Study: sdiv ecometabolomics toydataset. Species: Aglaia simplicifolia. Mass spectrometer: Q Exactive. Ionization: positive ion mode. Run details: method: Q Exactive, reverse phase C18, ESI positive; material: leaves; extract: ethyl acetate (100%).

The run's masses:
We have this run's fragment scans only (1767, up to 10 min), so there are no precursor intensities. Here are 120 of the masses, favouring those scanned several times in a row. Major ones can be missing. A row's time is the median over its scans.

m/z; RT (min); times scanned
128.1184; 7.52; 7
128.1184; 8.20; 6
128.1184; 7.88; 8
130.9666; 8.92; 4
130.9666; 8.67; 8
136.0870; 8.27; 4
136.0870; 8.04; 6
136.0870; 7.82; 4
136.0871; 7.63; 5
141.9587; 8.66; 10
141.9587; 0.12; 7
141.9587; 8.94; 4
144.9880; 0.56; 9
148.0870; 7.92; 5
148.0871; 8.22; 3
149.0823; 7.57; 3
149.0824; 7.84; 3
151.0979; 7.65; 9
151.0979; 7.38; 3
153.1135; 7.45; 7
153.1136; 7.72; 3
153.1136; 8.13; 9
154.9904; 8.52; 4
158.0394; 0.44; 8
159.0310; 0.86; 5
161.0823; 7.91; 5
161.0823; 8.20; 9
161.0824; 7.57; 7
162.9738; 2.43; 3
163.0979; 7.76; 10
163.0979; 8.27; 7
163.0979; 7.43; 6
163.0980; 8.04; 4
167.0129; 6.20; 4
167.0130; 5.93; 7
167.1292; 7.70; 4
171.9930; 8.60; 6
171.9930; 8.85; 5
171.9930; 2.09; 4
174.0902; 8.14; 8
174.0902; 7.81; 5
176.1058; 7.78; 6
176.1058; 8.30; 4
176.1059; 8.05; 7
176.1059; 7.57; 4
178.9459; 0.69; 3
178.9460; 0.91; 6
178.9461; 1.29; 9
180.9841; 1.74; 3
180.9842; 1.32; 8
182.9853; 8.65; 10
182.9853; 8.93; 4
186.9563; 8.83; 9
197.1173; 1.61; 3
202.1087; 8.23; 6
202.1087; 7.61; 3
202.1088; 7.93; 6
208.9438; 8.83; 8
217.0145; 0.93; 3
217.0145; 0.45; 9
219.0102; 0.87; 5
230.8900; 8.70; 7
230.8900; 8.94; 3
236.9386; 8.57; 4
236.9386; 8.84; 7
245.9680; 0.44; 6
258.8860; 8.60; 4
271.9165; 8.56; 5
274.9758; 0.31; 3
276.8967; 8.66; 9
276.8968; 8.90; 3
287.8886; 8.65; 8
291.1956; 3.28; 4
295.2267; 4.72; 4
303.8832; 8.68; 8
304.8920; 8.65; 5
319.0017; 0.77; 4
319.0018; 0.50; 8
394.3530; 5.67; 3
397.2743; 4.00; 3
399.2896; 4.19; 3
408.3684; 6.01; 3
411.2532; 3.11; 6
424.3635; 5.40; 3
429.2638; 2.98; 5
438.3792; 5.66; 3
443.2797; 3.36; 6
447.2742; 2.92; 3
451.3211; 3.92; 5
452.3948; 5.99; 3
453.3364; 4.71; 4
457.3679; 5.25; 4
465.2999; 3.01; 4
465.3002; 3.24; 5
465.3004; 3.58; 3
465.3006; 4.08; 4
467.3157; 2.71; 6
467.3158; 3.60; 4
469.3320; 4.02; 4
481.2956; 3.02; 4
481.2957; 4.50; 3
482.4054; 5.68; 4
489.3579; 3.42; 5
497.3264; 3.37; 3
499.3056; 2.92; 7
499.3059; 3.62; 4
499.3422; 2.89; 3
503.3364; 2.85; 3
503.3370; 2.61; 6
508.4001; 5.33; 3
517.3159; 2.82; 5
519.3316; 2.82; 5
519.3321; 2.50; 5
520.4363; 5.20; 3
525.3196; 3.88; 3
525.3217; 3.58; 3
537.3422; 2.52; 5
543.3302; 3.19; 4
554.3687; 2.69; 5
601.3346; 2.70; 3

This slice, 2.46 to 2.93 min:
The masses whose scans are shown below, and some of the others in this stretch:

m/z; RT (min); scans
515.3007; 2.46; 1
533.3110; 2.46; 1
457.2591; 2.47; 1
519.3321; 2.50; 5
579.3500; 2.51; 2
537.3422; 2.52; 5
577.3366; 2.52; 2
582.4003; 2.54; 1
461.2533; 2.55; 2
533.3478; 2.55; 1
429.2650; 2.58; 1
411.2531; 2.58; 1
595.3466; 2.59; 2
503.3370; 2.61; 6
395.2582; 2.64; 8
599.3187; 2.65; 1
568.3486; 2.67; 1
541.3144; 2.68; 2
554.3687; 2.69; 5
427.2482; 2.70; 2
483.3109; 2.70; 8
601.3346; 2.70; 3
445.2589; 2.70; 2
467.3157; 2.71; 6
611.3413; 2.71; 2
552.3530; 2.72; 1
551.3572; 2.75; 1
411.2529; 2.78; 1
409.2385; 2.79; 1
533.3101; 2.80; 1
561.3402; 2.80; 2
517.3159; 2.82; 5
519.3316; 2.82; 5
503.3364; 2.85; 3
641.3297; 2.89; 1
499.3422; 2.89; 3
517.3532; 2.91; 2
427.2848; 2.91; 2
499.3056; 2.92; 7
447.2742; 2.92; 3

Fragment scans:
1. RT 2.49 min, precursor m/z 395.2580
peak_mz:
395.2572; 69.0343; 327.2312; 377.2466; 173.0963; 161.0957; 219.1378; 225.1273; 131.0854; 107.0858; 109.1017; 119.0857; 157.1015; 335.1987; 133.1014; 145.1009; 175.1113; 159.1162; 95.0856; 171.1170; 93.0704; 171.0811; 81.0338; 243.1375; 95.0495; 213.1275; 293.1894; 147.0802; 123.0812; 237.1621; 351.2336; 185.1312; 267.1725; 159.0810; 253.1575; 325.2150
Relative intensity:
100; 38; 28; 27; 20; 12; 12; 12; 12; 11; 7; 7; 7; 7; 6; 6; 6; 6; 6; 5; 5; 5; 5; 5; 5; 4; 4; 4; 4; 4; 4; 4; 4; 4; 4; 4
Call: The ion is C26H35O3+. (p = 0.96).
Annotated peaks:
  395.2572 C26H35O3+ precursor
  351.2336 C24H31O2+ loss of C2H4O
  225.1273 C16H17O+
  219.1378 C14H19O2+
  213.1275 C15H17O+
  175.1113 C12H15O+
  173.0963 C12H13O+
  171.1170 C13H15+
  171.0811 C12H11O+
  161.0957 C11H13O+
  159.0810 C11H11O+
  157.1015 C12H13+
  147.0802 C10H11O+
  145.1009 C11H13+
  131.0854 C10H11+
  123.0812 C8H11O+
  119.0857 C9H11+
  109.1017 C8H13+
  107.0858 C8H11+
  95.0856 C7H11+
  95.0495 C6H7O+
  93.0704 C7H9+
  81.0338 C5H5O+
  69.0343 C4H5O+

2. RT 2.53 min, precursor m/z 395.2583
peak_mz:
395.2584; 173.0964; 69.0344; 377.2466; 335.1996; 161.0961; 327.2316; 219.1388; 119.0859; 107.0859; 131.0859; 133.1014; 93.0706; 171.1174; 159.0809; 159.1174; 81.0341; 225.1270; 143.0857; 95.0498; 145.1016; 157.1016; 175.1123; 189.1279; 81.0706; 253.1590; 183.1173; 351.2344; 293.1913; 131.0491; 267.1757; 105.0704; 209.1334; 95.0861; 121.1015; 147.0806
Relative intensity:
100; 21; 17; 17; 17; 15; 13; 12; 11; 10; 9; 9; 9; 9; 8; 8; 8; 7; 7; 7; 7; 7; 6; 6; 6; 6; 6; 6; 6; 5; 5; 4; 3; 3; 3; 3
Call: The ion is C26H35O3+. (p = 0.96).
Annotated peaks:
  395.2584 C26H35O3+ precursor
  351.2344 C24H31O2+ loss of C2H4O
  327.2316 C22H31O2+ loss of C4H4O
  293.1913 C21H25O+
  267.1757 C19H23O+
  253.1590 C18H21O+
  219.1388 C14H19O2+
  209.1334 C16H17+
  189.1279 C13H17O+
  183.1173 C14H15+
  175.1123 C12H15O+
  173.0964 C12H13O+
  171.1174 C13H15+
  161.0961 C11H13O+
  159.1174 C12H15+
  159.0809 C11H11O+
  157.1016 C12H13+
  147.0806 C10H11O+
  145.1016 C11H13+
  143.0857 C11H11+
  131.0859 C10H11+
  131.0491 C9H7O+
  121.1015 C9H13+
  119.0859 C9H11+
  107.0859 C8H11+
  105.0704 C8H9+
  95.0861 C7H11+
  95.0498 C6H7O+
  93.0706 C7H9+
  81.0706 C6H9+
  81.0341 C5H5O+
  69.0344 C4H5O+

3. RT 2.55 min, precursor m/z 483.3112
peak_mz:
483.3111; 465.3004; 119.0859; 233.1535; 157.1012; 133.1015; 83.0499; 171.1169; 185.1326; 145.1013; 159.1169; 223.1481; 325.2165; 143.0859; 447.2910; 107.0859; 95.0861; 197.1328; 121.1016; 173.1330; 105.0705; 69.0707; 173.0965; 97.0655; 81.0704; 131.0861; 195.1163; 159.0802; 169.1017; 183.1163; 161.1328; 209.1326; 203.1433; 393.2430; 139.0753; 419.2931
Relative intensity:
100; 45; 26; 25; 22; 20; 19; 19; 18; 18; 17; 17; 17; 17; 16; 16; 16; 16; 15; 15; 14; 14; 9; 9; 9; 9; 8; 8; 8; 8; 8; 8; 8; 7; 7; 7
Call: The ion is C30H43O5+. (p = 0.99).
Annotated peaks:
  483.3111 C30H43O5+ precursor
  465.3004 C30H41O4+ loss of H2O
  447.2910 C30H39O3+ loss of 2 H2O
  393.2430 C26H33O3+ loss of C4H10O2
  325.2165 C22H29O2+
  233.1535 C15H21O2+
  223.1481 C17H19+
  209.1326 C16H17+
  203.1433 C14H19O+
  197.1328 C15H17+
  185.1326 C14H17+
  173.1330 C13H17+
  173.0965 C12H13O+
  171.1169 C13H15+
  169.1017 C13H13+
  161.1328 C12H17+
  159.1169 C12H15+
  159.0802 C11H11O+
  157.1012 C12H13+
  145.1013 C11H13+
  143.0859 C11H11+
  139.0753 C8H11O2+
  131.0861 C10H11+
  121.1016 C9H13+
  119.0859 C9H11+
  107.0859 C8H11+
  105.0705 C8H9+
  97.0655 C6H9O+
  95.0861 C7H11+
  83.0499 C5H7O+
  81.0704 C6H9+
  69.0707 C5H9+

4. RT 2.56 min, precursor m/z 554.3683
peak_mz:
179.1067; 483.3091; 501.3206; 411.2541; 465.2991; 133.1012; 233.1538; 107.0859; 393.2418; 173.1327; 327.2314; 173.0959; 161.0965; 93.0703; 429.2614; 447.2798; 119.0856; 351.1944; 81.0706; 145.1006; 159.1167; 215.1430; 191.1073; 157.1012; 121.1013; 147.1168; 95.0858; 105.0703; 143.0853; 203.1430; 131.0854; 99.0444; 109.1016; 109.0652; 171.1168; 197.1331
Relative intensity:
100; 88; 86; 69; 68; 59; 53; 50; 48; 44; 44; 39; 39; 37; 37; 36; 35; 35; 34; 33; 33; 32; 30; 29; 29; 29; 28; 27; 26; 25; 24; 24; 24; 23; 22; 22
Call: Ion C30H52NO8+, likely [M+NH4]+ of C30H48O8; structure open. (p = 0.99).
Annotated peaks:
  501.3206 C30H45O6+ loss of 2 H2O + NH3
  233.1538 C15H21O2+
  215.1430 C15H19O+
  203.1430 C14H19O+
  197.1331 C15H17+
  191.1073 C12H15O2+
  179.1067 C11H15O2+
  173.1327 C13H17+
  173.0959 C12H13O+
  171.1168 C13H15+
  161.0965 C11H13O+
  159.1167 C12H15+
  157.1012 C12H13+
  147.1168 C11H15+
  143.0853 C11H11+
  131.0854 C10H11+
  121.1013 C9H13+
  119.0856 C9H11+
  109.1016 C8H13+
  109.0652 C7H9O+
  107.0859 C8H11+
  105.0703 C8H9+
  99.0444 C5H7O2+
  95.0858 C7H11+
  93.0703 C7H9+
  81.0706 C6H9+

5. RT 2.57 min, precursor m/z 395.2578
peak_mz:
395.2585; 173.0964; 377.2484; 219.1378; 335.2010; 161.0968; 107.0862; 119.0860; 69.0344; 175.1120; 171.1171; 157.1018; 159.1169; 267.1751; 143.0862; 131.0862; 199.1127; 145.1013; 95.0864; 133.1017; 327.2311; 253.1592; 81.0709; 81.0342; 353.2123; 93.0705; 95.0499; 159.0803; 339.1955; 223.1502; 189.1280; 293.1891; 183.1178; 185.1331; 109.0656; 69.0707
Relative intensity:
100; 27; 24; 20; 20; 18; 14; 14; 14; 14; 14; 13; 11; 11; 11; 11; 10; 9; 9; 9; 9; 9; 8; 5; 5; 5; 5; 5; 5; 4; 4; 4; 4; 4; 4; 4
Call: The ion is C26H35O3+. (p = 0.99).
Annotated peaks:
  395.2585 C26H35O3+ precursor
  377.2484 C26H33O2+ loss of H2O
  353.2123 C23H29O3+ loss of C3H6
  339.1955 C22H27O3+ loss of C4H8
  335.2010 C23H27O2+ loss of C3H8O
  267.1751 C19H23O+
  253.1592 C18H21O+
  219.1378 C14H19O2+
  199.1127 C14H15O+
  189.1280 C13H17O+
  185.1331 C14H17+
  183.1178 C14H15+
  175.1120 C12H15O+
  173.0964 C12H13O+
  171.1171 C13H15+
  161.0968 C11H13O+
  159.1169 C12H15+
  159.0803 C11H11O+
  157.1018 C12H13+
  145.1013 C11H13+
  143.0862 C11H11+
  131.0862 C10H11+
  119.0860 C9H11+
  109.0656 C7H9O+
  107.0862 C8H11+
  95.0864 C7H11+
  95.0499 C6H7O+
  93.0705 C7H9+
  81.0709 C6H9+
  81.0342 C5H5O+
  69.0707 C5H9+
  69.0344 C4H5O+

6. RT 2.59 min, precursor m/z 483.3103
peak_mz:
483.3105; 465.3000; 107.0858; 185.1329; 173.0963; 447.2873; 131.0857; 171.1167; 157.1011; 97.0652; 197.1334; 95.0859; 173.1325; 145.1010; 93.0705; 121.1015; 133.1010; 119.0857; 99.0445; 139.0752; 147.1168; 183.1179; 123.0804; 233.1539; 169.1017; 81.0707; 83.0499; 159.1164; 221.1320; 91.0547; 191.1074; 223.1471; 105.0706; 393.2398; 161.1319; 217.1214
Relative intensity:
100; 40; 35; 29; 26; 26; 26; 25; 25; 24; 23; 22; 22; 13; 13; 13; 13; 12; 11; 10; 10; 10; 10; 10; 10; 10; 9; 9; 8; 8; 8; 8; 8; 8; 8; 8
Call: The ion is C30H43O5+. May be an in-source fragment. (p = 0.97).
Annotated peaks:
  483.3105 C30H43O5+ precursor
  465.3000 C30H41O4+ loss of H2O
  233.1539 C15H21O2+
  197.1334 C15H17+
  191.1074 C12H15O2+
  185.1329 C14H17+
  183.1179 C14H15+
  173.1325 C13H17+
  173.0963 C12H13O+
  171.1167 C13H15+
  169.1017 C13H13+
  159.1164 C12H15+
  157.1011 C12H13+
  147.1168 C11H15+
  145.1010 C11H13+
  139.0752 C8H11O2+
  131.0857 C10H11+
  123.0804 C8H11O+
  121.1015 C9H13+
  119.0857 C9H11+
  107.0858 C8H11+
  105.0706 C8H9+
  99.0445 C5H7O2+
  97.0652 C6H9O+
  95.0859 C7H11+
  93.0705 C7H9+
  91.0547 C7H7+
  83.0499 C5H7O+
  81.0707 C6H9+

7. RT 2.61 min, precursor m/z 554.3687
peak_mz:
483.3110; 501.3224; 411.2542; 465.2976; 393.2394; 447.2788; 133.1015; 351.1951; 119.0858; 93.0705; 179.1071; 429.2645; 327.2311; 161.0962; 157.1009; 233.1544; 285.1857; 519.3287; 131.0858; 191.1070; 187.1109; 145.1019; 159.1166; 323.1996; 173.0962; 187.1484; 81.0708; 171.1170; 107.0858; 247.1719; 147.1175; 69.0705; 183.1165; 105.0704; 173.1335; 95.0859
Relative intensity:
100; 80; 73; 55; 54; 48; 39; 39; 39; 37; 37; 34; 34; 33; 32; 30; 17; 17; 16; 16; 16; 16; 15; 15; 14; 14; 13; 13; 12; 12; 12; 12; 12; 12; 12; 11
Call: Ion C30H52NO8+, likely [M+NH4]+ of C30H48O8; structure open. (p = 0.99).
Annotated peaks:
  501.3224 C30H45O6+ loss of 2 H2O + NH3
  483.3110 C30H43O5+
  285.1857 C19H25O2+
  233.1544 C15H21O2+
  191.1070 C12H15O2+
  187.1484 C14H19+
  183.1165 C14H15+
  179.1071 C11H15O2+
  173.1335 C13H17+
  173.0962 C12H13O+
  171.1170 C13H15+
  161.0962 C11H13O+
  159.1166 C12H15+
  157.1009 C12H13+
  147.1175 C11H15+
  145.1019 C11H13+
  131.0858 C10H11+
  119.0858 C9H11+
  107.0858 C8H11+
  105.0704 C8H9+
  95.0859 C7H11+
  93.0705 C7H9+
  81.0708 C6H9+
  69.0705 C5H9+

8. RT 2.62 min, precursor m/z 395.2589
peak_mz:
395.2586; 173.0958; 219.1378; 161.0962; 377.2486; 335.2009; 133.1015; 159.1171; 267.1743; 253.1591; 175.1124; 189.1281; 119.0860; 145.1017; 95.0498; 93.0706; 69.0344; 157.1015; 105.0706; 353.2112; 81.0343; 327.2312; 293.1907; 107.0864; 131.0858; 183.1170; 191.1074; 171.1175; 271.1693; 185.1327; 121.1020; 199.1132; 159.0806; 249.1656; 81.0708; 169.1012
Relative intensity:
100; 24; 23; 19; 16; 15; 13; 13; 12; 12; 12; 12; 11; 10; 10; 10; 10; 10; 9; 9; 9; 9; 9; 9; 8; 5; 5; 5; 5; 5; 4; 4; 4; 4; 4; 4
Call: The ion is C26H35O3+. (p = 0.99).
Annotated peaks:
  395.2586 C26H35O3+ precursor
  377.2486 C26H33O2+ loss of H2O
  353.2112 C23H29O3+ loss of C3H6
  335.2009 C23H27O2+ loss of C3H8O
  293.1907 C21H25O+
  271.1693 C18H23O2+
  267.1743 C19H23O+
  253.1591 C18H21O+
  249.1656 C19H21+
  219.1378 C14H19O2+
  199.1132 C14H15O+
  191.1074 C12H15O2+
  189.1281 C13H17O+
  185.1327 C14H17+
  183.1170 C14H15+
  175.1124 C12H15O+
  173.0958 C12H13O+
  171.1175 C13H15+
  169.1012 C13H13+
  161.0962 C11H13O+
  159.1171 C12H15+
  159.0806 C11H11O+
  157.1015 C12H13+
  145.1017 C11H13+
  131.0858 C10H11+
  121.1020 C9H13+
  119.0860 C9H11+
  107.0864 C8H11+
  105.0706 C8H9+
  95.0498 C6H7O+
  93.0706 C7H9+
  81.0708 C6H9+
  81.0343 C5H5O+
  69.0344 C4H5O+

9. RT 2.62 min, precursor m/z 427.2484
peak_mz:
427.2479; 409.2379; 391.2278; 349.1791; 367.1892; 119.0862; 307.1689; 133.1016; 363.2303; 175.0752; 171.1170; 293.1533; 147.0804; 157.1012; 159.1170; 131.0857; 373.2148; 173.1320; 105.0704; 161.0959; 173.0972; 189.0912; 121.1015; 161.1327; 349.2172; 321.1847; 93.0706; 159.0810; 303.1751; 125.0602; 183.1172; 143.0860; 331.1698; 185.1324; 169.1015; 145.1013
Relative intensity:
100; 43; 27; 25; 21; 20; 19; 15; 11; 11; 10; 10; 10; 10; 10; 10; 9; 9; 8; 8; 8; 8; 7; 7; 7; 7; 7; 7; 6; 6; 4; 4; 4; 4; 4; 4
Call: The ion is C26H35O5+. (p = 1.00).
Annotated peaks:
  427.2479 C26H35O5+ precursor
  409.2379 C26H33O4+ loss of H2O
  391.2278 C26H31O3+ loss of 2 H2O
  349.2172 C24H29O2+ loss of C2H6O3
  331.1698 C23H23O2+
  321.1847 C22H25O2+
  307.1689 C21H23O2+
  293.1533 C20H21O2+
  189.0912 C12H13O2+
  185.1324 C14H17+
  183.1172 C14H15+
  175.0752 C11H11O2+
  173.1320 C13H17+
  173.0972 C12H13O+
  171.1170 C13H15+
  169.1015 C13H13+
  161.1327 C12H17+
  161.0959 C11H13O+
  159.1170 C12H15+
  159.0810 C11H11O+
  157.1012 C12H13+
  147.0804 C10H11O+
  145.1013 C11H13+
  143.0860 C11H11+
  131.0857 C10H11+
  125.0602 C7H9O2+
  121.1015 C9H13+
  119.0862 C9H11+
  105.0704 C8H9+
  93.0706 C7H9+

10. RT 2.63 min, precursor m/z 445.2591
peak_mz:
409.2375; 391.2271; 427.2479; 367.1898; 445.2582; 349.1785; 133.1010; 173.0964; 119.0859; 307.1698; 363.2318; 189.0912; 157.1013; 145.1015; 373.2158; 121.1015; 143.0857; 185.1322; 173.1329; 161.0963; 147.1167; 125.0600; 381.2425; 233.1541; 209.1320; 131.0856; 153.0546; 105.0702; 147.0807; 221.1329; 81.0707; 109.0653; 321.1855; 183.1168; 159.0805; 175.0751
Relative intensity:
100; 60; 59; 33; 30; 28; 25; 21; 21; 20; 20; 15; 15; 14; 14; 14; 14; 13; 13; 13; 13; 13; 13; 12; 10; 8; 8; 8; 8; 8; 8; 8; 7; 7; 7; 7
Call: The ion is C26H37O6+. (p = 1.00).
Annotated peaks:
  445.2582 C26H37O6+ precursor
  427.2479 C26H35O5+ loss of H2O
  409.2375 C26H33O4+ loss of 2 H2O
  391.2271 C26H31O3+ loss of 3 H2O
  381.2425 C25H33O3+ loss of CH2O2 + H2O
  373.2158 C26H29O2+
  363.2318 C25H31O2+
  233.1541 C15H21O2+
  221.1329 C17H17+
  189.0912 C12H13O2+
  185.1322 C14H17+
  183.1168 C14H15+
  175.0751 C11H11O2+
  173.1329 C13H17+
  173.0964 C12H13O+
  161.0963 C11H13O+
  159.0805 C11H11O+
  157.1013 C12H13+
  153.0546 C8H9O3+
  147.1167 C11H15+
  147.0807 C10H11O+
  145.1015 C11H13+
  143.0857 C11H11+
  131.0856 C10H11+
  125.0600 C7H9O2+
  121.1015 C9H13+
  119.0859 C9H11+
  109.0653 C7H9O+
  105.0702 C8H9+
  81.0707 C6H9+

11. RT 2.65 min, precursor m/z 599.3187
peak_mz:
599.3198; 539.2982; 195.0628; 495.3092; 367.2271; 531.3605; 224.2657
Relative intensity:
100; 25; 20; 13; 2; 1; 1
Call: Tentatively Oleandrin, COC1CC(OC2CCC3(C)C(CCC4C3CCC3(C)C(C5=CC(=O)OC5)C(OC(C)=O)CC43O)C2)OC(C)C1O (C32H48O9, [M+Na]+). (p = 0.61). Class: Steroids and steroid derivatives.
Annotated peaks:
  599.3198 C32H48NaO9+ precursor
  539.2982 C30H44NaO7+ loss of C2H4O2
  495.3092 C29H44NaO5+
  195.0628 C8H12NaO4+
Chance of each structure for C32H48O9 [M+Na]+:
  Oleandrin, COC1CC(OC2CCC3(C)C(CCC4C3CCC3(C)C(C5=CC(=O)OC5)C(OC(C)=O)CC43O)C2)OC(C)C1O 61%
  something else 39%

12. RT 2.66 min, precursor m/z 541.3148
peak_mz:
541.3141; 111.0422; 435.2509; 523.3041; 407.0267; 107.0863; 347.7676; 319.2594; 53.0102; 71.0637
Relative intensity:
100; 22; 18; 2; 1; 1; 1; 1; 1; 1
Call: The ion is C30H46NaO7+. (p = 0.97).
Annotated peaks:
  541.3141 C30H46NaO7+ precursor
  523.3041 C30H44NaO6+ loss of H2O
  435.2509 C26H36NaO4+
  111.0422 C4H8NaO2+
  107.0863 C8H11+

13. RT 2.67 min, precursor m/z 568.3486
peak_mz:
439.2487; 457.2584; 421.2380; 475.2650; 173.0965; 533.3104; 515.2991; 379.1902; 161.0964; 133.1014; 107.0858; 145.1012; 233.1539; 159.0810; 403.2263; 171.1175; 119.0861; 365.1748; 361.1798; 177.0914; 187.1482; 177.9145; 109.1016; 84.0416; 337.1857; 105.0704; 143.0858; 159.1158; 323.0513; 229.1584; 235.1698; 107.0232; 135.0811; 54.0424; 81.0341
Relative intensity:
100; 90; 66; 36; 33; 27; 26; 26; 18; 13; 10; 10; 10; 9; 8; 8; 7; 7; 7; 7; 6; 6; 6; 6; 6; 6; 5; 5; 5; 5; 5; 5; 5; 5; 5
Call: The ion is C30H50NO9+. (p = 0.91). Class: Steroids and steroid derivatives.
Annotated peaks:
  533.3104 C30H45O8+ loss of H2O + NH3
  457.2584 C27H37O6+
  439.2487 C27H35O5+
  421.2380 C27H33O4+
  337.1857 C15H29O8+
  235.1698 C15H23O2+
  233.1539 C15H21O2+
  187.1482 C14H19+
  177.0914 C11H13O2+
  173.0965 C12H13O+
  171.1175 C13H15+
  161.0964 C11H13O+
  159.0810 C11H11O+
  145.1012 C11H13+
  143.0858 C11H11+
  135.0811 C9H11O+
  119.0861 C9H11+
  109.1016 C8H13+
  107.0858 C8H11+
  105.0704 C8H9+
  81.0341 C5H5O+

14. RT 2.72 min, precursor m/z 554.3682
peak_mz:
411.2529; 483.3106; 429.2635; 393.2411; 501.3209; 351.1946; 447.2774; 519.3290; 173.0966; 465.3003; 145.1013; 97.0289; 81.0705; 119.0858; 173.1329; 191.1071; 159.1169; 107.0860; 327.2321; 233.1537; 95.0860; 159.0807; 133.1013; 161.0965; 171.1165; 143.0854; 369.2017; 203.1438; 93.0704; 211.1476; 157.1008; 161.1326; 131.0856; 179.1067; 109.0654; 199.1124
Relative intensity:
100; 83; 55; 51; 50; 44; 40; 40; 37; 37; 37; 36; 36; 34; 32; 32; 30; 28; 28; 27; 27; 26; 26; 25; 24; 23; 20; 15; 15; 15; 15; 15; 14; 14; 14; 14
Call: Ion C30H52NO8+, likely [M+NH4]+ of C30H48O8; structure open. (p = 0.98).
Annotated peaks:
  501.3209 C30H45O6+ loss of 2 H2O + NH3
  483.3106 C30H43O5+
  465.3003 C30H41O4+
  233.1537 C15H21O2+
  203.1438 C14H19O+
  199.1124 C14H15O+
  191.1071 C12H15O2+
  179.1067 C11H15O2+
  173.1329 C13H17+
  173.0966 C12H13O+
  171.1165 C13H15+
  161.1326 C12H17+
  161.0965 C11H13O+
  159.1169 C12H15+
  159.0807 C11H11O+
  157.1008 C12H13+
  145.1013 C11H13+
  143.0854 C11H11+
  131.0856 C10H11+
  119.0858 C9H11+
  109.0654 C7H9O+
  107.0860 C8H11+
  97.0289 C5H5O2+
  95.0860 C7H11+
  93.0704 C7H9+
  81.0705 C6H9+

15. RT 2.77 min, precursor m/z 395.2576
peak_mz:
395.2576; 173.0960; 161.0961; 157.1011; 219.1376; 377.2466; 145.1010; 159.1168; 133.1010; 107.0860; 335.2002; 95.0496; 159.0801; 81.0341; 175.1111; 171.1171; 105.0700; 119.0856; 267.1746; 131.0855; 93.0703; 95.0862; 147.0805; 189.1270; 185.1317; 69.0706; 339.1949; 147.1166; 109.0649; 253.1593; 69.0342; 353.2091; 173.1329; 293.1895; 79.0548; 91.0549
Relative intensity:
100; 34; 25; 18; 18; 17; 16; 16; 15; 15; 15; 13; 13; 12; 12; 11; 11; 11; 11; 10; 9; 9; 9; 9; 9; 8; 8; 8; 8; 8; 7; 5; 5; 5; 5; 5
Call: The ion is C26H35O3+. (p = 0.99).
Annotated peaks:
  395.2576 C26H35O3+ precursor
  335.2002 C23H27O2+ loss of C3H8O
  267.1746 C19H23O+
  253.1593 C18H21O+
  189.1270 C13H17O+
  173.1329 C13H17+
  173.0960 C12H13O+
  171.1171 C13H15+
  161.0961 C11H13O+
  159.1168 C12H15+
  159.0801 C11H11O+
  157.1011 C12H13+
  147.1166 C11H15+
  147.0805 C10H11O+
  145.1010 C11H13+
  131.0855 C10H11+
  119.0856 C9H11+
  109.0649 C7H9O+
  107.0860 C8H11+
  105.0700 C8H9+
  95.0862 C7H11+
  95.0496 C6H7O+
  93.0703 C7H9+
  91.0549 C7H7+
  81.0341 C5H5O+
  79.0548 C6H7+
  69.0706 C5H9+
  69.0342 C4H5O+

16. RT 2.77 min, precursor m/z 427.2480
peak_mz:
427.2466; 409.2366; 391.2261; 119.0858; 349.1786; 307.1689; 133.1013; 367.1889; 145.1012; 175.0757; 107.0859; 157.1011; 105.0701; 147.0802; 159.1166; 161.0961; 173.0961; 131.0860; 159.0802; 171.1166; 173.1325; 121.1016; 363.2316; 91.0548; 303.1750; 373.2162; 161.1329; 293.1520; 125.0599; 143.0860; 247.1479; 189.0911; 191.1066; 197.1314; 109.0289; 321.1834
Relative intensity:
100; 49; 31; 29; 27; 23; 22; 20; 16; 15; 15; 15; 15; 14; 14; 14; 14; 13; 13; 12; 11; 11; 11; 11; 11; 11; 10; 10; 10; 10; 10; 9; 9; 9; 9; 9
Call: Precursor loses 3 H2O to 373.2162, CH2O2 + H2O to 363.2316. Small ions: 173.1325 C13H17+, 171.1166 C13H15+, 161.1329 C12H17+, 159.1166 C12H15+, 157.1011 C12H13+, 145.1012 C11H13+, 143.0860 C11H11+, 131.0860 C10H11+, 125.0599 C7H9O2+, 121.1016 C9H13+, 119.0858 C9H11+, 109.0289 C6H5O2+, 107.0859 C8H11+, 105.0701 C8H9+, 91.0548 C7H7+. Commonly read as 91.0548 (benzyl or tropylium), though other structures fit. Formula: undetermined. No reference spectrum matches.

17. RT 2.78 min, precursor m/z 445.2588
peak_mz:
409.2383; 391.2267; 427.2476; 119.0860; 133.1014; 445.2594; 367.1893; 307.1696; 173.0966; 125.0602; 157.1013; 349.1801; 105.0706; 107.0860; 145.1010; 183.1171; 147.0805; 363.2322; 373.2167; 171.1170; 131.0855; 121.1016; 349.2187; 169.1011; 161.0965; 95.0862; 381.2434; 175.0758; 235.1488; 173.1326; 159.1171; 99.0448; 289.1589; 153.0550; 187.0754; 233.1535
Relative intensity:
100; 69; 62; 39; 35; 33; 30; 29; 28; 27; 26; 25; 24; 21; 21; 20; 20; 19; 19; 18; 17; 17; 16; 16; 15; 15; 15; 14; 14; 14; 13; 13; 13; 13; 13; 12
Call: The ion is C26H37O6+. (p = 1.00).
Annotated peaks:
  445.2594 C26H37O6+ precursor
  427.2476 C26H35O5+ loss of H2O
  409.2383 C26H33O4+ loss of 2 H2O
  391.2267 C26H31O3+ loss of 3 H2O
  381.2434 C25H33O3+ loss of CH2O2 + H2O
  373.2167 C26H29O2+
  363.2322 C25H31O2+
  349.2187 C24H29O2+
  349.1801 C23H25O3+
  235.1488 C18H19+
  233.1535 C15H21O2+
  187.0754 C12H11O2+
  183.1171 C14H15+
  175.0758 C11H11O2+
  173.1326 C13H17+
  173.0966 C12H13O+
  171.1170 C13H15+
  169.1011 C13H13+
  161.0965 C11H13O+
  159.1171 C12H15+
  157.1013 C12H13+
  153.0550 C8H9O3+
  147.0805 C10H11O+
  145.1010 C11H13+
  131.0855 C10H11+
  125.0602 C7H9O2+
  121.1016 C9H13+
  119.0860 C9H11+
  107.0860 C8H11+
  105.0706 C8H9+
  99.0448 C5H7O2+
  95.0862 C7H11+

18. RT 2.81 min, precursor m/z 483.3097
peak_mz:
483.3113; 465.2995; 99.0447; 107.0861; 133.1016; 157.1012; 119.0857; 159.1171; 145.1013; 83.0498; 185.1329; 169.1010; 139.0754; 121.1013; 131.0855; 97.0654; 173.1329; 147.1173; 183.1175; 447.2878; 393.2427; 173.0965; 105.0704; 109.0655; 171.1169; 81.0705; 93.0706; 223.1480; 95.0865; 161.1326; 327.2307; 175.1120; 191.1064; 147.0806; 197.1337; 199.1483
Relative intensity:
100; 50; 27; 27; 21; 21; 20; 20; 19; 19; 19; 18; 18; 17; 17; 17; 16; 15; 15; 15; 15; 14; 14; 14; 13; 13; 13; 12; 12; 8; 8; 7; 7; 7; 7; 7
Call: The ion is C30H43O5+. May be an in-source fragment. (p = 0.94).
Annotated peaks:
  483.3113 C30H43O5+ precursor
  465.2995 C30H41O4+ loss of H2O
  393.2427 C26H33O3+ loss of C4H10O2
  223.1480 C17H19+
  199.1483 C15H19+
  197.1337 C15H17+
  191.1064 C12H15O2+
  185.1329 C14H17+
  183.1175 C14H15+
  175.1120 C12H15O+
  173.1329 C13H17+
  173.0965 C12H13O+
  171.1169 C13H15+
  169.1010 C13H13+
  161.1326 C12H17+
  159.1171 C12H15+
  157.1012 C12H13+
  147.1173 C11H15+
  147.0806 C10H11O+
  145.1013 C11H13+
  139.0754 C8H11O2+
  131.0855 C10H11+
  121.1013 C9H13+
  119.0857 C9H11+
  109.0655 C7H9O+
  107.0861 C8H11+
  105.0704 C8H9+
  99.0447 C5H7O2+
  97.0654 C6H9O+
  95.0865 C7H11+
  93.0706 C7H9+
  83.0498 C5H7O+
  81.0705 C6H9+

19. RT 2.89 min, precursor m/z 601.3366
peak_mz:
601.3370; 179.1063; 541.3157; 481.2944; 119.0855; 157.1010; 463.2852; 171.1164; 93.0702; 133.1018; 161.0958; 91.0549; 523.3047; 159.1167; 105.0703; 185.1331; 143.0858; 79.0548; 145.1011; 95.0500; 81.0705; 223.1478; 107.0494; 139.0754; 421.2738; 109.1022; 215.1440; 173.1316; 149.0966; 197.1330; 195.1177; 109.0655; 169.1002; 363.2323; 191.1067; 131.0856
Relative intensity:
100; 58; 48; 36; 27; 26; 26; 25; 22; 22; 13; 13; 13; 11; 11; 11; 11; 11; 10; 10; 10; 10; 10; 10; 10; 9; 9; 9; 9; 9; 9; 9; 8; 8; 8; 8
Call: Ion formula probably C34H49O9+. (p = 0.59).
Annotated peaks:
  601.3370 C34H49O9+ precursor
  541.3157 C32H45O7+ loss of C2H4O2
  523.3047 C32H43O6+ loss of C2H6O3
  481.2944 C30H41O5+
  463.2852 C30H39O4+
  421.2738 C28H37O3+
  363.2323 C25H31O2+
  215.1440 C15H19O+
  197.1330 C15H17+
  195.1177 C15H15+
  191.1067 C12H15O2+
  185.1331 C14H17+
  179.1063 C11H15O2+
  171.1164 C13H15+
  161.0958 C11H13O+
  159.1167 C12H15+
  157.1010 C12H13+
  149.0966 C10H13O+
  145.1011 C11H13+
  143.0858 C11H11+
  139.0754 C8H11O2+
  131.0856 C10H11+
  119.0855 C9H11+
  109.1022 C8H13+
  109.0655 C7H9O+
  107.0494 C7H7O+
  105.0703 C8H9+
  95.0500 C6H7O+
  93.0702 C7H9+
  91.0549 C7H7+
  81.0705 C6H9+
  79.0548 C6H7+

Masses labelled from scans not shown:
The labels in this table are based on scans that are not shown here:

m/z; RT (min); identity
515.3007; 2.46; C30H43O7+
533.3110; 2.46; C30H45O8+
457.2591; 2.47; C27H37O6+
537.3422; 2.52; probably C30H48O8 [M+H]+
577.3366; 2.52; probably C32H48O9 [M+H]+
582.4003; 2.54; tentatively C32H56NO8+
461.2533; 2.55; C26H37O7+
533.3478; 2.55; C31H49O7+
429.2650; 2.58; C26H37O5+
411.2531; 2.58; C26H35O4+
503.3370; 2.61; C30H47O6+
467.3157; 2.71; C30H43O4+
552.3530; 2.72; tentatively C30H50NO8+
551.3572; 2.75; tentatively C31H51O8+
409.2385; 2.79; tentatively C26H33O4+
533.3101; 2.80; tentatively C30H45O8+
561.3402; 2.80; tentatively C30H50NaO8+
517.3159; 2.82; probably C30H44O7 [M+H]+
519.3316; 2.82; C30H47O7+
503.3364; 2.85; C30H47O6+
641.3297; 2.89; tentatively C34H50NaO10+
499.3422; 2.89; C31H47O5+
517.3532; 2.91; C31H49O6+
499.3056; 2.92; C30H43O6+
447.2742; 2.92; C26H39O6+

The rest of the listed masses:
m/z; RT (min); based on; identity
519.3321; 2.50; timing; probably [M+H-H2O]+ of the molecule that gives 537.3422 (C30H48O8)
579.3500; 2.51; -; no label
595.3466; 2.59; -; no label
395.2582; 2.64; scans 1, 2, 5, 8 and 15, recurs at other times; C26H35O3+ (perhaps background, or a peak's tail)
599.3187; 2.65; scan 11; tentatively Oleandrin, C32H48O9 [M+Na]+
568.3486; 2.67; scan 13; C30H50NO9+
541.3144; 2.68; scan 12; C30H46NaO7+
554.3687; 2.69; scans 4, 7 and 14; probably C30H48O8 [M+NH4]+
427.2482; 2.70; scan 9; C26H35O5+
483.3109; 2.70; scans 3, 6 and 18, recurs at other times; C30H43O5+ (perhaps background, or a peak's tail)
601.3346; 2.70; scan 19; tentatively C34H49O9+
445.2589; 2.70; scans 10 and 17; C26H37O6+
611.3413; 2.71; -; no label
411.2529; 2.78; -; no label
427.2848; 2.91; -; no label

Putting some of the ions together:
- At 2.52 min, 2 masses probably come from one molecule, C30H48O8: 537.3422 [M+H]+ and 519.3321 [M+H-H2O]+.